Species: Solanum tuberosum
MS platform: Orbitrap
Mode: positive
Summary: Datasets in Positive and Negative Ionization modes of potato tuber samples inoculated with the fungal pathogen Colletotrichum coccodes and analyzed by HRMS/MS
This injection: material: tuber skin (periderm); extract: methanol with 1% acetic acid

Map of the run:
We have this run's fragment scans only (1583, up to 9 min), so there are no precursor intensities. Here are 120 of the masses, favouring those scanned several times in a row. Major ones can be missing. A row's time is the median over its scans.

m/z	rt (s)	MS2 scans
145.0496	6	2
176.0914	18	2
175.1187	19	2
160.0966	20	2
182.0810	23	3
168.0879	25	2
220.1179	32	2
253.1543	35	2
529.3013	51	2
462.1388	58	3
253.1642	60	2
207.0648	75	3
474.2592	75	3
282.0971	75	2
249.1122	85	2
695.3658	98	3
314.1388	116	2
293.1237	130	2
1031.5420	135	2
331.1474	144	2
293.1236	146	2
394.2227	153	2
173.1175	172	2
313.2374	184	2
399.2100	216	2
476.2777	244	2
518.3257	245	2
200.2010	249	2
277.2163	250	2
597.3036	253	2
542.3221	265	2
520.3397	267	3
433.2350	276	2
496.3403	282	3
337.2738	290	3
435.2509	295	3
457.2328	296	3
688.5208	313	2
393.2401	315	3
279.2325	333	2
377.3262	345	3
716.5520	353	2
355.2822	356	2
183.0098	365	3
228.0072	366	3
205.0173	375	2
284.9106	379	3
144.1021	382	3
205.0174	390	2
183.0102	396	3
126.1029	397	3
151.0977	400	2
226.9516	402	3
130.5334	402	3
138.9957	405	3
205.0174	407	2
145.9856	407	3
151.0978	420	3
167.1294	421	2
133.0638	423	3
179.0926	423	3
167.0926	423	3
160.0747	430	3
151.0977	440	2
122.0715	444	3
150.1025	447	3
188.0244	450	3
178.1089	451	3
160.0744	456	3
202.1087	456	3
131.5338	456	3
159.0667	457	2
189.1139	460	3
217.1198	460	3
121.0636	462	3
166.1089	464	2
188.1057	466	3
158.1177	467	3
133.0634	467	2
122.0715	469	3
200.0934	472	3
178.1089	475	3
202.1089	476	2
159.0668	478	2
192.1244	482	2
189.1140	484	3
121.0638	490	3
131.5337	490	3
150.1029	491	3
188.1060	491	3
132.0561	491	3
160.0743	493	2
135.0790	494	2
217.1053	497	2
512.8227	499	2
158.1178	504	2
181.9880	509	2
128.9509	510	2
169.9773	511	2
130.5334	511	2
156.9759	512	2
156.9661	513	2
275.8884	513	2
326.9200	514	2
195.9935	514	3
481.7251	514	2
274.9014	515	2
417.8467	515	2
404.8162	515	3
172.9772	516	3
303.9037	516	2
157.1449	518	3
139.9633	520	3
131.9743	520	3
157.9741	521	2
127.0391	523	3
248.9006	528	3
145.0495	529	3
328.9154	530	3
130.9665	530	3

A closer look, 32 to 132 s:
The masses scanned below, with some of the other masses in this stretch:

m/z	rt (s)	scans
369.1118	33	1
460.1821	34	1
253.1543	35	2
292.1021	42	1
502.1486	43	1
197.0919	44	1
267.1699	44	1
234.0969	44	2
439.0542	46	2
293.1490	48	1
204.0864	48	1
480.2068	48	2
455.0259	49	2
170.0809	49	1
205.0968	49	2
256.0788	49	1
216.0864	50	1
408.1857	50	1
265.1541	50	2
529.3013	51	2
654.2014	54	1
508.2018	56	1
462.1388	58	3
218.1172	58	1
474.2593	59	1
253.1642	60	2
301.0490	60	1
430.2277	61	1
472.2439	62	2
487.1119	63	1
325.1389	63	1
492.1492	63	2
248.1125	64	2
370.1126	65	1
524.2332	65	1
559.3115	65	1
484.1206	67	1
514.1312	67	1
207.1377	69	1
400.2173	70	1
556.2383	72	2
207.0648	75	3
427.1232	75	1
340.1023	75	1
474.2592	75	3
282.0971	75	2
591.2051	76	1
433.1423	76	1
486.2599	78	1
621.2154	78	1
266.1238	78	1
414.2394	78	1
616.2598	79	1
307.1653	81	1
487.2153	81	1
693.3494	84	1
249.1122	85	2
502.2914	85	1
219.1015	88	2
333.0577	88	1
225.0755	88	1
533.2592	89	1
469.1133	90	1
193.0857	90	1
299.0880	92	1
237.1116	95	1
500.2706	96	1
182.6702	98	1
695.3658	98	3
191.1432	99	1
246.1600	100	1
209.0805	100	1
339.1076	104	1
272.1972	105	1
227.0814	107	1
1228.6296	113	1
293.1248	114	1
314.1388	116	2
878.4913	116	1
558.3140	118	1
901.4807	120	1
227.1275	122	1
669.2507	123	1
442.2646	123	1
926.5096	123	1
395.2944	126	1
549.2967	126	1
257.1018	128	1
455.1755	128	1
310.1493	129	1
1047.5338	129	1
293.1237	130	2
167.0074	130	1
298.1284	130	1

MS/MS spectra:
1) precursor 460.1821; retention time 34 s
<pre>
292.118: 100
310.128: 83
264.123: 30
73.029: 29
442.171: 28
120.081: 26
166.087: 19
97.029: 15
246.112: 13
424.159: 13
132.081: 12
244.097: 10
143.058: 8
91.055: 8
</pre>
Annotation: Likely formula C20H29NO11 ([M+H]+, ion C20H30NO11+).
Possible structures for C20H29NO11 [M+H]+ (probability): O=C(O)C(Cc1ccccc1)NCC1(O)OCC(O)C(OC2OCC(O)C(O)C2O)C1O (in silico), p=0.15 | O=C(O)C(Cc1ccccc1)NCC1(O)OCC(OC2OCC(O)C(O)C2O)C(O)C1O (in silico), p=0.05 | none of these, p=0.80
Assigned peaks: 73.029 C3H5O2+ | 91.055 C7H7+ | 97.029 C5H5O2+ | 120.081 C8H10N+ | 132.081 C9H10N+ | 166.087 C9H12NO2+ | 244.097 C14H14NO3+ | 246.112 C14H16NO3+ | 264.123 C14H18NO4+ | 292.118 C15H18NO5+ | 310.128 C15H20NO6+ | 424.159 C20H26NO9+ | 442.171 C20H28NO10+

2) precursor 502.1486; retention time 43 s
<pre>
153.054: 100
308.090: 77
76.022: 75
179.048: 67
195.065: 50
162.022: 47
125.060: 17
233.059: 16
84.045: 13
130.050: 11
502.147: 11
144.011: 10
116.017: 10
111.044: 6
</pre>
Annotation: Likely formula C20H27N3O10S ([M+H]+, ion C20H28N3O10S+). Likely class: Carboxylic acids and derivatives.
Assigned peaks: 76.022 C2H6NS+ | 84.045 C4H6NO+ | 111.044 C6H7O2+ | 116.017 C4H6NOS+ | 125.060 C7H9O2+ | 130.050 C5H8NO3+ | 144.011 C5H6NO2S+ | 153.054 C8H9O3+ | 162.022 C5H8NO3S+ | 195.065 C10H11O4+ | 502.147 C20H28N3O10S+ (precursor)

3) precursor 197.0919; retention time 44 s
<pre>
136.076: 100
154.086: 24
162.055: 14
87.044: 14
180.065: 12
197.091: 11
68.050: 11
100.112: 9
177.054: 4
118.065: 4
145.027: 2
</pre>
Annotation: Likely formula C9H12N2O3 ([M+H]+, ion C9H13N2O3+).
Possible structures for C9H12N2O3 [M+H]+ (probability): NC(=O)c1ccn(CCCC(=O)O)c1 (in silico), p=0.10 | NC(=O)c1cccn1CCCC(=O)O (in silico), p=0.04 | none of these, p=0.86
Assigned peaks: 68.050 C4H6N+ | 87.044 C4H7O2+ | 136.076 C8H10NO+ | 154.086 C8H12NO2+ | 162.055 C9H8NO2+ | 180.065 C9H10NO3+ | 197.091 C9H13N2O3+ (precursor)

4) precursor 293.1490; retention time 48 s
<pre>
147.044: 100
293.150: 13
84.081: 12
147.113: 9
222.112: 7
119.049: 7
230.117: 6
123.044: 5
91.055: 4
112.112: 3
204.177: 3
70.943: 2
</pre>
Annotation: Likely formula C15H20N2O4 ([M+H]+, ion C15H21N2O4+). Likely class: Cinnamic acids and derivatives.
Possible structures for C15H20N2O4 [M+H]+ (probability): NC(CCCCNC(=O)C=Cc1ccc(O)cc1)C(=O)O (in silico), p=0.25 | none of these, p=0.75
Assigned peaks: 84.081 C5H10N+ | 119.049 C8H7O+ | 123.044 C7H7O2+ | 147.044 C9H7O2+ | 147.113 C6H15N2O2+ | 222.112 C12H16NO3+ | 230.117 C14H16NO2+ | 293.150 C15H21N2O4+ (precursor)

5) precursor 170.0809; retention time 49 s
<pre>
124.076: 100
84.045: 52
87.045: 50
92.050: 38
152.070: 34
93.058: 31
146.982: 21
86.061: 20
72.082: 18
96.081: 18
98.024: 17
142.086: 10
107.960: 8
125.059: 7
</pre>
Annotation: Composition C8H12NO3+; not identified further. May be an in-source fragment.
Assigned peaks: 72.082 C4H10N+ | 84.045 C4H6NO+ | 86.061 C4H8NO+ | 87.045 C4H7O2+ | 92.050 C6H6N+ | 93.058 C6H7N+• | 96.081 C6H10N+ | 98.024 C4H4NO2+ | 124.076 C7H10NO+ | 125.059 C7H9O2+ | 142.086 C7H12NO2+ | 152.070 C8H10NO2+

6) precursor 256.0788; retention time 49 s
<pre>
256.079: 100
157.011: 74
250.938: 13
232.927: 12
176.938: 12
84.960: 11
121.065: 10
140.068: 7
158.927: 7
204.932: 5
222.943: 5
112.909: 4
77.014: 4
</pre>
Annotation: Likely formula C9H15NO6 ([M+Na]+, ion C9H15NNaO6+). Likely class: Carboxylic acids and derivatives.
Possible structures for C9H15NO6 [M+Na]+ (probability): CC(C)C(NC(=O)C(O)CC(=O)O)C(=O)O, p=0.46 | 2-(2-amino-3-methylbutanoyl)oxybutanedioic acid, CC(C)C(N)C(=O)OC(CC(=O)O)C(=O)O, p=0.08 | CC(C)C(NC(=O)CC(O)C(=O)O)C(=O)O, p=0.06 | 2-[[2-(carboxymethoxy)acetyl]amino]-3-methylbutanoic acid, CC(C)C(NC(=O)COCC(=O)O)C(=O)O (in silico), p=0.06 | none of these, p=0.34
Assigned peaks: 121.065 C8H9O+ | 140.068 C5H11NNaO2+ | 157.011 C4H6NaO5+ | 256.079 C9H15NNaO6+ (precursor)

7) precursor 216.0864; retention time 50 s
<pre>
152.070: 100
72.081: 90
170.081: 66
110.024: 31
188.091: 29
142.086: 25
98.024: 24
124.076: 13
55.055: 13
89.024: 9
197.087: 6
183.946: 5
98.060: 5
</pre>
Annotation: Composition C9H14NO5+; not identified further. Likely class: Carboxylic acids and derivatives.
Assigned peaks: 55.055 C4H7+ | 72.081 C4H10N+ | 89.024 C3H5O3+ | 98.024 C4H4NO2+ | 98.060 C5H8NO+ | 110.024 C5H4NO2+ | 124.076 C7H10NO+ | 142.086 C7H12NO2+ | 152.070 C8H10NO2+ | 170.081 C8H12NO3+ | 188.091 C8H14NO4+

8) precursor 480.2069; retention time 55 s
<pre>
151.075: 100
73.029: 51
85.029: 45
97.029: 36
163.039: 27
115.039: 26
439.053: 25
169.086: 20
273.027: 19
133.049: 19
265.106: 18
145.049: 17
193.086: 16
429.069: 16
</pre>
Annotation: Likely formula C20H30O12 ([M+NH4]+, ion C20H34NO12+). Likely class: Organooxygen compounds.
Possible structures for C20H30O12 [M+NH4]+ (probability): COc1ccc(CCOC2OC(COC3OCC(O)C(O)C3O)C(O)C(O)C2O)cc1O (in silico), p=0.04 | COc1cc(CCOC2OC(COC3OCC(O)C(O)C3O)C(O)C(O)C2O)ccc1O (in silico), p=0.04 | COc1cc(CCO)ccc1OC1OC(COC2OCC(O)C(O)C2O)C(O)C(O)C1O (in silico), p=0.03 | none of these, p=0.89
Assigned peaks: 73.029 C3H5O2+ | 85.029 C4H5O2+ | 97.029 C5H5O2+ | 115.039 C5H7O3+ | 133.049 C5H9O4+ | 145.049 C6H9O4+ | 151.075 C9H11O2+ | 163.039 C9H7O3+ | 169.086 C9H13O3+ | 193.086 C11H13O3+

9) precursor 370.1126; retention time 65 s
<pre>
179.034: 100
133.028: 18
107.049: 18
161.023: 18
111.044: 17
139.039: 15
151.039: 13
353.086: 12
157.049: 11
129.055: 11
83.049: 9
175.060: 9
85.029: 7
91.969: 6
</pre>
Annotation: Likely formula C16H16O9 ([M+NH4]+, ion C16H20NO9+).
Possible structures for C16H16O9 [M+NH4]+ (probability): Chlorogenoquinone (Not validated), O=C(C=CC1=CC(=O)C(=O)C=C1)OC1CC(O)(C(=O)O)CC(O)C1O, p=0.18 | none of these, p=0.82
Assigned peaks: 83.049 C5H7O+ | 85.029 C4H5O2+ | 107.049 C7H7O+ | 111.044 C6H7O2+ | 129.055 C6H9O3+ | 133.028 C8H5O2+ | 139.039 C7H7O3+ | 151.039 C8H7O3+ | 157.049 C7H9O4+ | 161.023 C9H5O3+ | 175.060 C7H11O5+ | 179.034 C9H7O4+ | 353.086 C16H17O9+

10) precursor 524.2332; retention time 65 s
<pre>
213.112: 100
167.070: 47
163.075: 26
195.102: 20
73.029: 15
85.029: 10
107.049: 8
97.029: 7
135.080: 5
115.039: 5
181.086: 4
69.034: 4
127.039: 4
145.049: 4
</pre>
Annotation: Likely formula C22H34O13 ([M+NH4]+, ion C22H38NO13+). Likely class: Organooxygen compounds.
Possible structures for C22H34O13 [M+NH4]+ (probability): COc1cc(CCCO)cc(OC)c1OC1OC(COC2OCC(O)C(O)C2O)C(O)C(O)C1O (in silico), p=0.14 | none of these, p=0.86
Assigned peaks: 69.034 C4H5O+ | 73.029 C3H5O2+ | 85.029 C4H5O2+ | 97.029 C5H5O2+ | 107.049 C7H7O+ | 115.039 C5H7O3+ | 135.080 C9H11O+ | 163.075 C10H11O2+ | 167.070 C9H11O3+ | 181.086 C10H13O3+ | 195.102 C11H15O3+ | 213.112 C11H17O4+

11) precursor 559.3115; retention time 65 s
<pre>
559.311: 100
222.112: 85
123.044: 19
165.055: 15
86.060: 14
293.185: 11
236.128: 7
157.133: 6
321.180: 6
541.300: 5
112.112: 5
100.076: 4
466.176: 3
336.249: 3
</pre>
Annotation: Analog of Kukoamine B (NCCCN(CCCCNCCCNC(=O)CCc1ccc(O)c(O)c1)C(=O)CCc1ccc(O)c(O)c1); mass difference +27.9949, +CO. Formula C29H42N4O7, [M+H]+. The formula is firmer than the structure.
Assigned peaks: 86.060 C4H8NO+ | 100.076 C5H10NO+ | 112.112 C7H14N+ | 123.044 C7H7O2+ | 157.133 C8H17N2O+ | 165.055 C9H9O3+ | 222.112 C12H16NO3+ | 293.185 C16H25N2O3+ | 559.311 C29H43N4O7+ (precursor)

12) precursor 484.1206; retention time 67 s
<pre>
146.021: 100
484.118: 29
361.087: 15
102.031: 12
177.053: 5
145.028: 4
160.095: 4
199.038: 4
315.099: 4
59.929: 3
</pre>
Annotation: Likely formula C22H23NO10 ([M+Na]+, ion C22H23NNaO10+). Likely class: Cinnamic acids and derivatives.
Assigned peaks: 102.031 C5H5NNa+ | 145.028 C9H5O2+ | 146.021 C6H5NNaO2+ | 177.053 C8H10NaO3+ | 361.087 C16H18NaO8+ | 484.118 C22H23NNaO10+ (precursor)

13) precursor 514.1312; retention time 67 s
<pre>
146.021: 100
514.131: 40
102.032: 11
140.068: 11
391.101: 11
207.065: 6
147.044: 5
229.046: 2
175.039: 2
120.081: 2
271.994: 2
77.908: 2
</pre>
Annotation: Likely formula C23H25NO11 ([M+Na]+, ion C23H25NNaO11+). Likely class: Cinnamic acids and derivatives. This ion alone may not settle the call.
Assigned peaks: 102.032 C5H5NNa+ | 140.068 C5H11NNaO2+ | 146.021 C6H5NNaO2+ | 147.044 C9H7O2+ | 207.065 C11H11O4+ | 514.131 C23H25NNaO11+ (precursor)

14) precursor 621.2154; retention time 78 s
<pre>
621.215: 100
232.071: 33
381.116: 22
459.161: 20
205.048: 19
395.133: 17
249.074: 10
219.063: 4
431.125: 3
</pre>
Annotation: Likely formula C28H38O14 ([M+Na]+, ion C28H38NaO14+). Likely class: Lignan glycosides.
Possible structures for C28H38O14 [M+Na]+ (probability): COc1cc(C=CCO)cc(OC)c1OC(CO)C(O)c1cc(OC)c(OC2OC(CO)C(O)C(O)C2O)c(OC)c1, p=0.44 | COc1cc(C(O)C(COC2OC(CO)C(O)C(O)C2O)Oc2c(OC)cc(CC=CO)cc2OC)cc(OC)c1O, p=0.04 | COc1cc(OC(CO)C(O)c2cc(OC)c(OC3OC(CO)C(O)C(O)C3O)c(OC)c2)c(OC)cc1C=CCO, p=0.04 | none of these, p=0.48
Assigned peaks: 205.048 C9H10NaO4+ | 219.063 C10H12NaO4+ | 232.071 C11H13NaO4+• | 249.074 C11H14NaO5+ | 381.116 C16H22NaO9+ | 459.161 C22H28NaO9+ | 621.215 C28H38NaO14+ (precursor)

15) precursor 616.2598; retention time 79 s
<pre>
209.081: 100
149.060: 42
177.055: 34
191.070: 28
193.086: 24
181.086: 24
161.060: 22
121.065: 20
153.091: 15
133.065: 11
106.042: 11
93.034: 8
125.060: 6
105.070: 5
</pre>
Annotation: Comes out with scan 14, and the two masses fit one molecule, C28H38O14, as [M+Na]+ there and [M+NH4]+ here. [M+NH4]+ of C28H38O14; a weak lead is COc1cc(C=CCO)cc(OC)c1OC(CO)C(O)c1cc(OC)c(OC2OC(CO)C(O)C(O)C2O)c(OC)c1 or something close to it. Likely class: Lignan glycosides.
Possible structures for C28H38O14 [M+NH4]+ (probability): COc1cc(C=CCO)cc(OC)c1OC(CO)C(O)c1cc(OC)c(OC2OC(CO)C(O)C(O)C2O)c(OC)c1, p=0.11 | COc1cc(C(O)C(COC2OC(CO)C(O)C(O)C2O)Oc2c(OC)cc(C=CCO)cc2OC)cc(OC)c1O, p=0.09 | COc1cc(C(O)C(CO)Oc2c(OC)cc(C=CCOC3OC(CO)C(O)C(O)C3O)cc2OC)cc(OC)c1O, p=0.04 | COc1cc(C(O)C(COC2C(O)OC(CO)C(O)C2O)Oc2c(OC)cc(C=CCO)cc2OC)cc(OC)c1O, p=0.03 | none of these, p=0.73
Assigned peaks: 93.034 C6H5O+ | 105.070 C8H9+ | 106.042 C7H6O+• | 121.065 C8H9O+ | 125.060 C7H9O2+ | 133.065 C9H9O+ | 149.060 C9H9O2+ | 153.091 C9H13O2+ | 161.060 C10H9O2+ | 177.055 C10H9O3+ | 181.086 C10H13O3+ | 191.070 C11H11O3+ | 193.086 C11H13O3+ | 209.081 C11H13O4+

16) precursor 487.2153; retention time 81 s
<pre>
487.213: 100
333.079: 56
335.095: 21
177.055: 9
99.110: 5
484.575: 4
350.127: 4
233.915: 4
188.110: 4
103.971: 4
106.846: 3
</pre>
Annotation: Likely formula C21H36O11 ([M+Na]+, ion C21H36NaO11+). Likely class: Fatty Acyls.
Possible structures for C21H36O11 [M+Na]+ (probability): C=CC(C)(CCC=C(C)CO)OC1OC(COC2OCC(O)C(O)C2O)C(O)C(O)C1O, p=0.08 | C=CC(C)(CCC=C(C)CO)OC1OC(COC2OCC(O)(CO)C2O)C(O)C(O)C1O, p=0.05 | none of these, p=0.87
Assigned peaks: 177.055 C10H9O3+ | 333.079 C11H18NaO10+ | 335.095 C11H20NaO10+ | 487.213 C21H36NaO11+ (precursor)

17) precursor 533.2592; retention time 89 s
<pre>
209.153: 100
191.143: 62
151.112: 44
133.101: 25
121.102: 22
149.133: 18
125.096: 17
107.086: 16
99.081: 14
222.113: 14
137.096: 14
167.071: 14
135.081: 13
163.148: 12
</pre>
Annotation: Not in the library, but it fragments like Eriojaposide A (CC1=CC(=O)CC(C)(C)C1C=CC(C)OC1OC(COC2OCC(O)C(O)C2O)C(O)C(O)C1O) offset by +30.0106 = +CH2O. That gives C25H40O12 ([M+H]+). Treat the relationship as a lead only.
Assigned peaks: 99.081 C6H11O+ | 107.086 C8H11+ | 121.102 C9H13+ | 125.096 C8H13O+ | 133.101 C10H13+ | 135.081 C9H11O+ | 137.096 C9H13O+ | 149.133 C11H17+ | 151.112 C10H15O+ | 163.148 C12H19+ | 191.143 C13H19O+ | 209.153 C13H21O2+

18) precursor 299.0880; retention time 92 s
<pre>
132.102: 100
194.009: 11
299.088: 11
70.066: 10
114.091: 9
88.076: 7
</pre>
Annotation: Likely formula C13H18N2O2S2 ([M+H]+, ion C13H19N2O2S2+). Likely class: Benzothiazoles.
Possible structures for C13H18N2O2S2 [M+H]+ (probability): OCCN(CCO)CCSc1nc2ccccc2s1 (in silico), p=0.21 | none of these, p=0.79
Assigned peaks: 70.066 C4H8N+ | 88.076 C4H10NO+ | 114.091 C6H12NO+ | 132.102 C6H14NO2+ | 194.009 C9H8NS2+ | 299.088 C13H19N2O2S2+ (precursor)

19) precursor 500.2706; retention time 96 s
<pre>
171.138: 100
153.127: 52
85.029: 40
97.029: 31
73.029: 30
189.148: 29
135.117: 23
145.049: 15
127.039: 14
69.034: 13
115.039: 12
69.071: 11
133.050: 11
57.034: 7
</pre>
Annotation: Likely formula C21H38O12 ([M+NH4]+, ion C21H42NO12+).
Assigned peaks: 57.034 C3H5O+ | 69.034 C4H5O+ | 69.071 C5H9+ | 73.029 C3H5O2+ | 85.029 C4H5O2+ | 97.029 C5H5O2+ | 115.039 C5H7O3+ | 127.039 C6H7O3+ | 133.050 C5H9O4+ | 135.117 C10H15+ | 145.049 C6H9O4+ | 153.127 C10H17O+ | 171.138 C10H19O2+ | 189.148 C10H21O3+

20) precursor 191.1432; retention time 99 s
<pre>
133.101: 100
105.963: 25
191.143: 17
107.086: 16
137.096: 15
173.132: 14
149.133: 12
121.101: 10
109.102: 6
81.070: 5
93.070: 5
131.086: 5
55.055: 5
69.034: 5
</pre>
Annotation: Composition C13H19O+; not identified further.
Assigned peaks: 55.055 C4H7+ | 69.034 C4H5O+ | 81.070 C6H9+ | 93.070 C7H9+ | 107.086 C8H11+ | 109.102 C8H13+ | 121.101 C9H13+ | 131.086 C10H11+ | 133.101 C10H13+ | 137.096 C9H13O+ | 149.133 C11H17+ | 173.132 C13H17+ | 191.143 C13H19O+ (precursor)

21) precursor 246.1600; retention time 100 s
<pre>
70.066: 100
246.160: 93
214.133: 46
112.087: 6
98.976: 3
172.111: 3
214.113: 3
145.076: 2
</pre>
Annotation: Level 4: C14H19N3O | [M+H]+.
Assigned peaks: 70.066 C4H8N+ | 112.087 C5H10N3+ | 214.133 C13H16N3+ | 246.160 C14H20N3O+ (precursor)

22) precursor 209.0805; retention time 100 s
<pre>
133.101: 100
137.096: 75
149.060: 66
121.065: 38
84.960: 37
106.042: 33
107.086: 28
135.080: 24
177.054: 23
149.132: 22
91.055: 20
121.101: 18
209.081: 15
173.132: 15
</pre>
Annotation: Composition C11H13O4+; not identified further.
Assigned peaks: 91.055 C7H7+ | 106.042 C7H6O+• | 107.086 C8H11+ | 121.065 C8H9O+ | 121.101 C9H13+ | 135.080 C9H11O+ | 137.096 C9H13O+ | 149.060 C9H9O2+ | 177.054 C10H9O3+ | 209.081 C11H13O4+ (precursor)

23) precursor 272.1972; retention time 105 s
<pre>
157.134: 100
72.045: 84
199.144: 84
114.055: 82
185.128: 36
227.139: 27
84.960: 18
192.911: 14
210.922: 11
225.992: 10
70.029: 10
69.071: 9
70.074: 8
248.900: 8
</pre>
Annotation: Likely formula C13H25N3O3 ([M+H]+, ion C13H26N3O3+).
Possible structures for C13H25N3O3 [M+H]+ (probability): CC(C)CC(NC(=O)N(C)C)C(=O)N1CCOCC1, p=0.39 | none of these, p=0.61
Assigned peaks: 69.071 C5H9+ | 70.029 C3H4NO+ | 72.045 C3H6NO+ | 114.055 C5H8NO2+ | 157.134 C8H17N2O+ | 185.128 C9H17N2O2+ | 199.144 C10H19N2O2+ | 227.139 C11H19N2O3+

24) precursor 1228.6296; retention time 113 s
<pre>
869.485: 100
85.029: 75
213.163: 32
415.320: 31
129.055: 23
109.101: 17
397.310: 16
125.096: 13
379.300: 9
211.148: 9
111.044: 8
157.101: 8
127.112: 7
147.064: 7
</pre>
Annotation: Composition C57H98NO27+; not identified further. Likely class: Steroids and steroid derivatives.
Assigned peaks: 85.029 C4H5O2+ | 109.101 C8H13+ | 111.044 C6H7O2+ | 125.096 C8H13O+ | 127.112 C8H15O+ | 129.055 C6H9O3+ | 147.064 C6H11O4+ | 157.101 C12H13+ | 211.148 C16H19+ | 213.163 C16H21+ | 379.300 C27H39O+ | 397.310 C27H41O2+ | 415.320 C27H43O3+

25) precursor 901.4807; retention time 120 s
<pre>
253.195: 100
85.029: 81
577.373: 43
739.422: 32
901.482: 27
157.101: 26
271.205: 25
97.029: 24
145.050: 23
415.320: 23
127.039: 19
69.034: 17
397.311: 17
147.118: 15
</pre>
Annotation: Composition C45H73O18+; not identified further. Likely class: Steroids and steroid derivatives.
Assigned peaks: 69.034 C4H5O+ | 85.029 C4H5O2+ | 97.029 C5H5O2+ | 127.039 C6H7O3+ | 145.050 C6H9O4+ | 147.118 C11H15+ | 157.101 C12H13+ | 253.195 C19H25+ | 271.205 C19H27O+ | 397.311 C27H41O2+ | 415.320 C27H43O3+ | 577.373 C33H53O8+ | 739.422 C39H63O13+ | 901.482 C45H73O18+ (precursor)

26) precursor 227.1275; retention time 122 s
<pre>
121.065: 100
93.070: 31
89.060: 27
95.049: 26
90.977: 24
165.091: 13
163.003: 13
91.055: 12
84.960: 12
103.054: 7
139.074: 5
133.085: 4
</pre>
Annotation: Tentatively 2-[2-(2-phenoxyethoxy)ethoxy]ethanol, OCCOCCOCCOc1ccccc1 (C12H18O4, [M+H]+). Likely class: Phenol ethers.
Possible structures for C12H18O4 [M+H]+ (probability): 2-[2-(2-phenoxyethoxy)ethoxy]ethanol, OCCOCCOCCOc1ccccc1, p=0.63 | none of these, p=0.37
Assigned peaks: 89.060 C4H9O2+ | 91.055 C7H7+ | 93.070 C7H9+ | 95.049 C6H7O+ | 103.054 C8H7+ | 121.065 C8H9O+ | 133.085 C6H13O3+ | 165.091 C10H13O2+

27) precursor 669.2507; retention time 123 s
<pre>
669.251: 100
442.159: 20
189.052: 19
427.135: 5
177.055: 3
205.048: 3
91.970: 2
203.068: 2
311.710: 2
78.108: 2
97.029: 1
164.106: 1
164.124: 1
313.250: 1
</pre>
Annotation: Likely formula C33H42O13 ([M+Na]+, ion C33H42NaO13+). Likely class: Furanoid lignans.
Possible structures for C33H42O13 [M+Na]+ (probability): COc1cc(CC2COC(c3cc(OC)c(OC(CO)C(O)c4cc(OC)c(O)c(OC)c4)c(OC)c3)C2CO)cc(OC)c1O (in silico), p=0.13 | none of these, p=0.87
Assigned peaks: 97.029 C5H5O2+ | 177.055 C10H9O3+ | 189.052 C9H10NaO3+ | 203.068 C10H12NaO3+ | 205.048 C9H10NaO4+ | 313.250 C20H34NaO+ | 427.135 C21H24NaO8+ | 442.159 C22H27NaO8+• | 669.251 C33H42NaO13+ (precursor)

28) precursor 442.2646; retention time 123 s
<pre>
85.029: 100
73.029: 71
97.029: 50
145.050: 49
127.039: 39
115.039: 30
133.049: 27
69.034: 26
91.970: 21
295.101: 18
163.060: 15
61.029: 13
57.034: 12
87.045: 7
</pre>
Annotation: C19H36O10, seen as [M+NH4]+. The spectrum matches 2-octoxy-6-[[(2S,3R,4S,5R)-3,4,5-trihydroxyoxan-2-yl]oxymethyl]oxane-3,4,5-triol, CCCCCCCCOC1OC(COC2OCC(O)C(O)C2O)C(O)C(O)C1O (MSI level 2). Regioisomers cannot be ruled out by MS2. (Lipids and lipid-like molecules / Fatty Acyls).
Assigned peaks: 57.034 C3H5O+ | 61.029 C2H5O2+ | 69.034 C4H5O+ | 73.029 C3H5O2+ | 85.029 C4H5O2+ | 87.045 C4H7O2+ | 97.029 C5H5O2+ | 115.039 C5H7O3+ | 127.039 C6H7O3+ | 133.049 C5H9O4+ | 145.050 C6H9O4+ | 163.060 C6H11O5+

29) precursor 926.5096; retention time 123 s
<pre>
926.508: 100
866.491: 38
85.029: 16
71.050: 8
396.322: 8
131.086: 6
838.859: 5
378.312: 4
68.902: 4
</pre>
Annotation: Best ion formula, uncertain: C47H76NO17+. A better scan would help confirm this.
Assigned peaks: 71.050 C4H7O+ | 85.029 C4H5O2+ | 131.086 C10H11+ | 378.312 C24H42O3+• | 866.491 C45H72NO15+ | 926.508 C47H76NO17+ (precursor)

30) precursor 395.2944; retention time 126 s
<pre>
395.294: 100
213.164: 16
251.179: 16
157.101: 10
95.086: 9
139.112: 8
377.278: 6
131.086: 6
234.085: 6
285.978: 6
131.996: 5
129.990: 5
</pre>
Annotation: Best ion formula, uncertain: C27H39O2+.
Possible structures for C27H38O2 [M+H]+ (probability): CCCCCc1cc2c(cc1C=CC=CC(C)=CC(=O)O)C(C)(C)CCC2(C)C, p=0.11 | C=C1C(=CC=C2CCCC3(C)C2CCC3C(C)C=CC(=O)C2CC2)CCCC1O, p=0.06 | C=C1C(=CC=C2CCCC3(C)C2CCC3C(C)C#CC=C(C)C)CC(O)CC1O, p=0.06 | CC1C=CC(C(C)C2CCC3C4C=CC5CC=CCC5(C)C4CCC23C)OC1=O, p=0.05 | Cc1cccc2c1CCC1C2CCC2(C)C1CC1OC3(CCC(C)CO3)C(C)C12, p=0.04 | none of these, p=0.68
Assigned peaks: 95.086 C7H11+ | 131.086 C10H11+ | 139.112 C9H15O+ | 157.101 C12H13+ | 213.164 C16H21+ | 251.179 C19H23+ | 395.294 C27H39O2+ (precursor)

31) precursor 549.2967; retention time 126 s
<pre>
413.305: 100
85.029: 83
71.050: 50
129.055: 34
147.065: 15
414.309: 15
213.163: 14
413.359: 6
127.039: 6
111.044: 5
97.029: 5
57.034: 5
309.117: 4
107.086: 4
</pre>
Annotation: Small ions: 85.029 C4H5O2+, 71.050 C4H7O+. Formula: undetermined. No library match.

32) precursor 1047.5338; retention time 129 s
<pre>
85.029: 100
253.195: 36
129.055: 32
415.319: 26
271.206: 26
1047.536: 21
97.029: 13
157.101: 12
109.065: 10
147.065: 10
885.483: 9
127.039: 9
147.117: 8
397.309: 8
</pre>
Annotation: Likely formula C51H84O23 ([M+H-H2O]+, ion C51H83O22+). Likely class: Steroids and steroid derivatives.
Possible structures for C51H84O23 [M+H-H2O]+ (probability): CC(CCC1(O)OC2CC3C4CC=C5CC(OC6OC(COC7OC(CO)C(O)C(O)C7O)C(O)C(O)C6OC6OC(C)C(O)C(O)C6O)CCC5(C)C4CCC3(C)C2C1C)COC1OC(CO)C(O)C(O)C1O, p=0.07 | Protodeltonin, CC(CCC1(O)OC2CC3C4CC=C5CC(OC6OC(CO)C(OC7OC(CO)C(O)C(O)C7O)C(O)C6OC6OC(C)C(O)C(O)C6O)CCC5(C)C4CCC3(C)C2C1C)COC1OC(CO)C(O)C(O)C1O, p=0.04 | none of these, p=0.89
Assigned peaks: 85.029 C4H5O2+ | 97.029 C5H5O2+ | 109.065 C7H9O+ | 127.039 C6H7O3+ | 129.055 C6H9O3+ | 147.065 C6H11O4+ | 147.117 C11H15+ | 157.101 C12H13+ | 253.195 C19H25+ | 271.206 C19H27O+ | 397.309 C27H41O2+ | 415.319 C27H43O3+ | 885.483 C45H73O17+ | 1047.536 C51H83O22+ (precursor)

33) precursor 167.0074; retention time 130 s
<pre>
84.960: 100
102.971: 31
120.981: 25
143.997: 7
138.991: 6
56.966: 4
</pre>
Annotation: Reads as inorganic or metal-containing ion.

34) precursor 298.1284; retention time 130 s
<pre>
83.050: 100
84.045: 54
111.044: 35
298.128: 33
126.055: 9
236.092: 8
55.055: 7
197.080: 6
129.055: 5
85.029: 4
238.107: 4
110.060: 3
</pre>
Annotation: Best ion formula, uncertain: C14H20NO6+.
Assigned peaks: 55.055 C4H7+ | 83.050 C5H7O+ | 84.045 C4H6NO+ | 85.029 C4H5O2+ | 111.044 C6H7O2+ | 126.055 C6H8NO2+ | 129.055 C6H9O3+ | 197.080 C10H13O4+ | 236.092 C12H14NO4+ | 298.128 C14H20NO6+ (precursor)

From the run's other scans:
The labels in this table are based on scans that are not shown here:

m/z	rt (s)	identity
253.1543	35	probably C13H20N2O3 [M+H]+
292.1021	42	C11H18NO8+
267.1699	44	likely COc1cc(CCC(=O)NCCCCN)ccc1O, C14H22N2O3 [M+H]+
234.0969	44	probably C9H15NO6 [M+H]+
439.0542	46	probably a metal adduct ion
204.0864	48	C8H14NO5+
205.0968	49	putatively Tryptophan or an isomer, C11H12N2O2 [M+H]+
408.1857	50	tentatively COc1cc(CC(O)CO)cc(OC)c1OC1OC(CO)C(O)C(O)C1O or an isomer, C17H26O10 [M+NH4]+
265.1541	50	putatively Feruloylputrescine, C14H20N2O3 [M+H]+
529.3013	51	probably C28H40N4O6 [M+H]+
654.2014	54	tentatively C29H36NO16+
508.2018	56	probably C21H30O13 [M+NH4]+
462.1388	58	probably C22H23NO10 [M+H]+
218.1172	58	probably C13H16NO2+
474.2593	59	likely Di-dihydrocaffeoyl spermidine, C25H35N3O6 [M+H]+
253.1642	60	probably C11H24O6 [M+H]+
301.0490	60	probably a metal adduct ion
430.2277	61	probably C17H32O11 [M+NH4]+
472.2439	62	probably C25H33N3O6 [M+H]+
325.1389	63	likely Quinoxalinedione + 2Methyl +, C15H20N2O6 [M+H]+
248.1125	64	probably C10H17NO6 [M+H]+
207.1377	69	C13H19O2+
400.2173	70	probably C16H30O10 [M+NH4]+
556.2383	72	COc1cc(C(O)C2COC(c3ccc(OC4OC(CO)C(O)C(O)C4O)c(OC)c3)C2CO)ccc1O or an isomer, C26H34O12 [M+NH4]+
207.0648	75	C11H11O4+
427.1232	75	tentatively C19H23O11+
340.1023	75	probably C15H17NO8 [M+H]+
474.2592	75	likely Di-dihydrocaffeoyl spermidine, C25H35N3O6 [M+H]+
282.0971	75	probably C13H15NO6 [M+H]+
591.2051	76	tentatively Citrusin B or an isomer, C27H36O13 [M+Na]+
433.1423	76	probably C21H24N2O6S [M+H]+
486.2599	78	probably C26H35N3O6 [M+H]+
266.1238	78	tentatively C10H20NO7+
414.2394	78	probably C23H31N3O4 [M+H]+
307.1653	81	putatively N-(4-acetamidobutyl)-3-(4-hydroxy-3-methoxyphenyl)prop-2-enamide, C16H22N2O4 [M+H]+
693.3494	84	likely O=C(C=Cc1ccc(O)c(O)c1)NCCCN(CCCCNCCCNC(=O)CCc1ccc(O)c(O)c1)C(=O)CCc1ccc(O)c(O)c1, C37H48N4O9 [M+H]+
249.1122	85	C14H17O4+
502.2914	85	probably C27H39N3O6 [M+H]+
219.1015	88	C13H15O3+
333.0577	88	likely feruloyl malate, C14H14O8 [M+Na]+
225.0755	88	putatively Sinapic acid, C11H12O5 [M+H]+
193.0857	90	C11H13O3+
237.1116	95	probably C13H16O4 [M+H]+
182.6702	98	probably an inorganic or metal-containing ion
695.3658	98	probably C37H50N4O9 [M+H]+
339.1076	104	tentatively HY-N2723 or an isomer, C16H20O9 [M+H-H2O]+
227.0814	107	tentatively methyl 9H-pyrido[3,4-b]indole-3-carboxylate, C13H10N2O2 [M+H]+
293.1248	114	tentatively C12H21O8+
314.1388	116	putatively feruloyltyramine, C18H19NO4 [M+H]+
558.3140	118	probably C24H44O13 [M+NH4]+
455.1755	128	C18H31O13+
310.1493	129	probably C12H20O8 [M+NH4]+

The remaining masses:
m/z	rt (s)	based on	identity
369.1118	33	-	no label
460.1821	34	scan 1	probably C20H29NO11 [M+H]+
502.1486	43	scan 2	probably C20H27N3O10S [M+H]+
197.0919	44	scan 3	probably C9H12N2O3 [M+H]+
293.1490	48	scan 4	probably C15H20N2O4 [M+H]+
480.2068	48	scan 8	probably C20H30O12 [M+NH4]+
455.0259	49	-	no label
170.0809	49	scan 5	C8H12NO3+
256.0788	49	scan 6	probably C9H15NO6 [M+Na]+
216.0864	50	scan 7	C9H14NO5+
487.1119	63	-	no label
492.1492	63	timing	probably [M+H]+ of the molecule that gives 514.1312 (C23H25NO11)
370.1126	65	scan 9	probably C16H16O9 [M+NH4]+
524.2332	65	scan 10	probably C22H34O13 [M+NH4]+
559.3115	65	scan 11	probably C29H42N4O7 [M+H]+
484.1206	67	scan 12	probably C22H23NO10 [M+Na]+
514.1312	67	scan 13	probably C23H25NO11 [M+Na]+
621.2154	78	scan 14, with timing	probably [M+Na]+ of the molecule that gives 616.2598 (C28H38O14)
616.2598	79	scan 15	tentatively COc1cc(C=CCO)cc(OC)c1OC(CO)C(O)c1cc(OC)c(OC2OC(CO)C(O)C(O)C2O)c(OC)c1 or an isomer, C28H38O14 [M+NH4]+
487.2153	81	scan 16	probably C21H36O11 [M+Na]+
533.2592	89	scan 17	probably C25H40O12 [M+H]+
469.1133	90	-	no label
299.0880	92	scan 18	probably C13H18N2O2S2 [M+H]+
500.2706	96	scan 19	probably C21H38O12 [M+NH4]+
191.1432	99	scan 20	C13H19O+
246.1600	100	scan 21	probably C14H19N3O [M+H]+
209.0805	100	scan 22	C11H13O4+
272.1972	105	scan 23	probably C13H25N3O3 [M+H]+
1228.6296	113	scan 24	C57H98NO27+
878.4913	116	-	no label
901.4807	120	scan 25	C45H73O18+
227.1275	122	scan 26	tentatively 2-[2-(2-phenoxyethoxy)ethoxy]ethanol, C12H18O4 [M+H]+, usually a lab contaminant
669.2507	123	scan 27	probably C33H42O13 [M+Na]+
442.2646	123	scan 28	putatively 2-octoxy-6-[[(2S,3R,4S,5R)-3,4,5-trihydroxyoxan-2-yl]oxymethyl]oxane-3,4,5-triol or an isomer, C19H36O10 [M+NH4]+
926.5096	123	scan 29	tentatively C47H76NO17+
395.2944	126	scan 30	tentatively C27H39O2+
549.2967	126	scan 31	no label
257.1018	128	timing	probably [M+H-2H2O]+ of the molecule that gives 310.1493 (C12H20O8)
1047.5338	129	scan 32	probably C51H84O23 [M+H-H2O]+
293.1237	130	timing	probably [M+H]+ of the molecule that gives 310.1493 (C12H20O8)
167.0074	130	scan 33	probably an inorganic or metal-containing ion
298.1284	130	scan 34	tentatively C14H20NO6+

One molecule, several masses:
- At 67 s, 2 masses probably come from one molecule, C23H25NO11: 514.1312 [M+Na]+ and 492.1492 [M+H]+.
- At 79 s, 2 masses probably come from one molecule, tentatively COc1cc(C=CCO)cc(OC)c1OC(CO)C(O)c1cc(OC)c(OC2OC(CO)C(O)C(O)C2O)c(OC)c1 or an isomer (C28H38O14): 616.2598 [M+NH4]+ and 621.2154 [M+Na]+.
- At 129 s, 3 masses probably come from one molecule, C12H20O8: 310.1493 [M+NH4]+, 293.1237 [M+H]+ and 257.1018 [M+H-2H2O]+.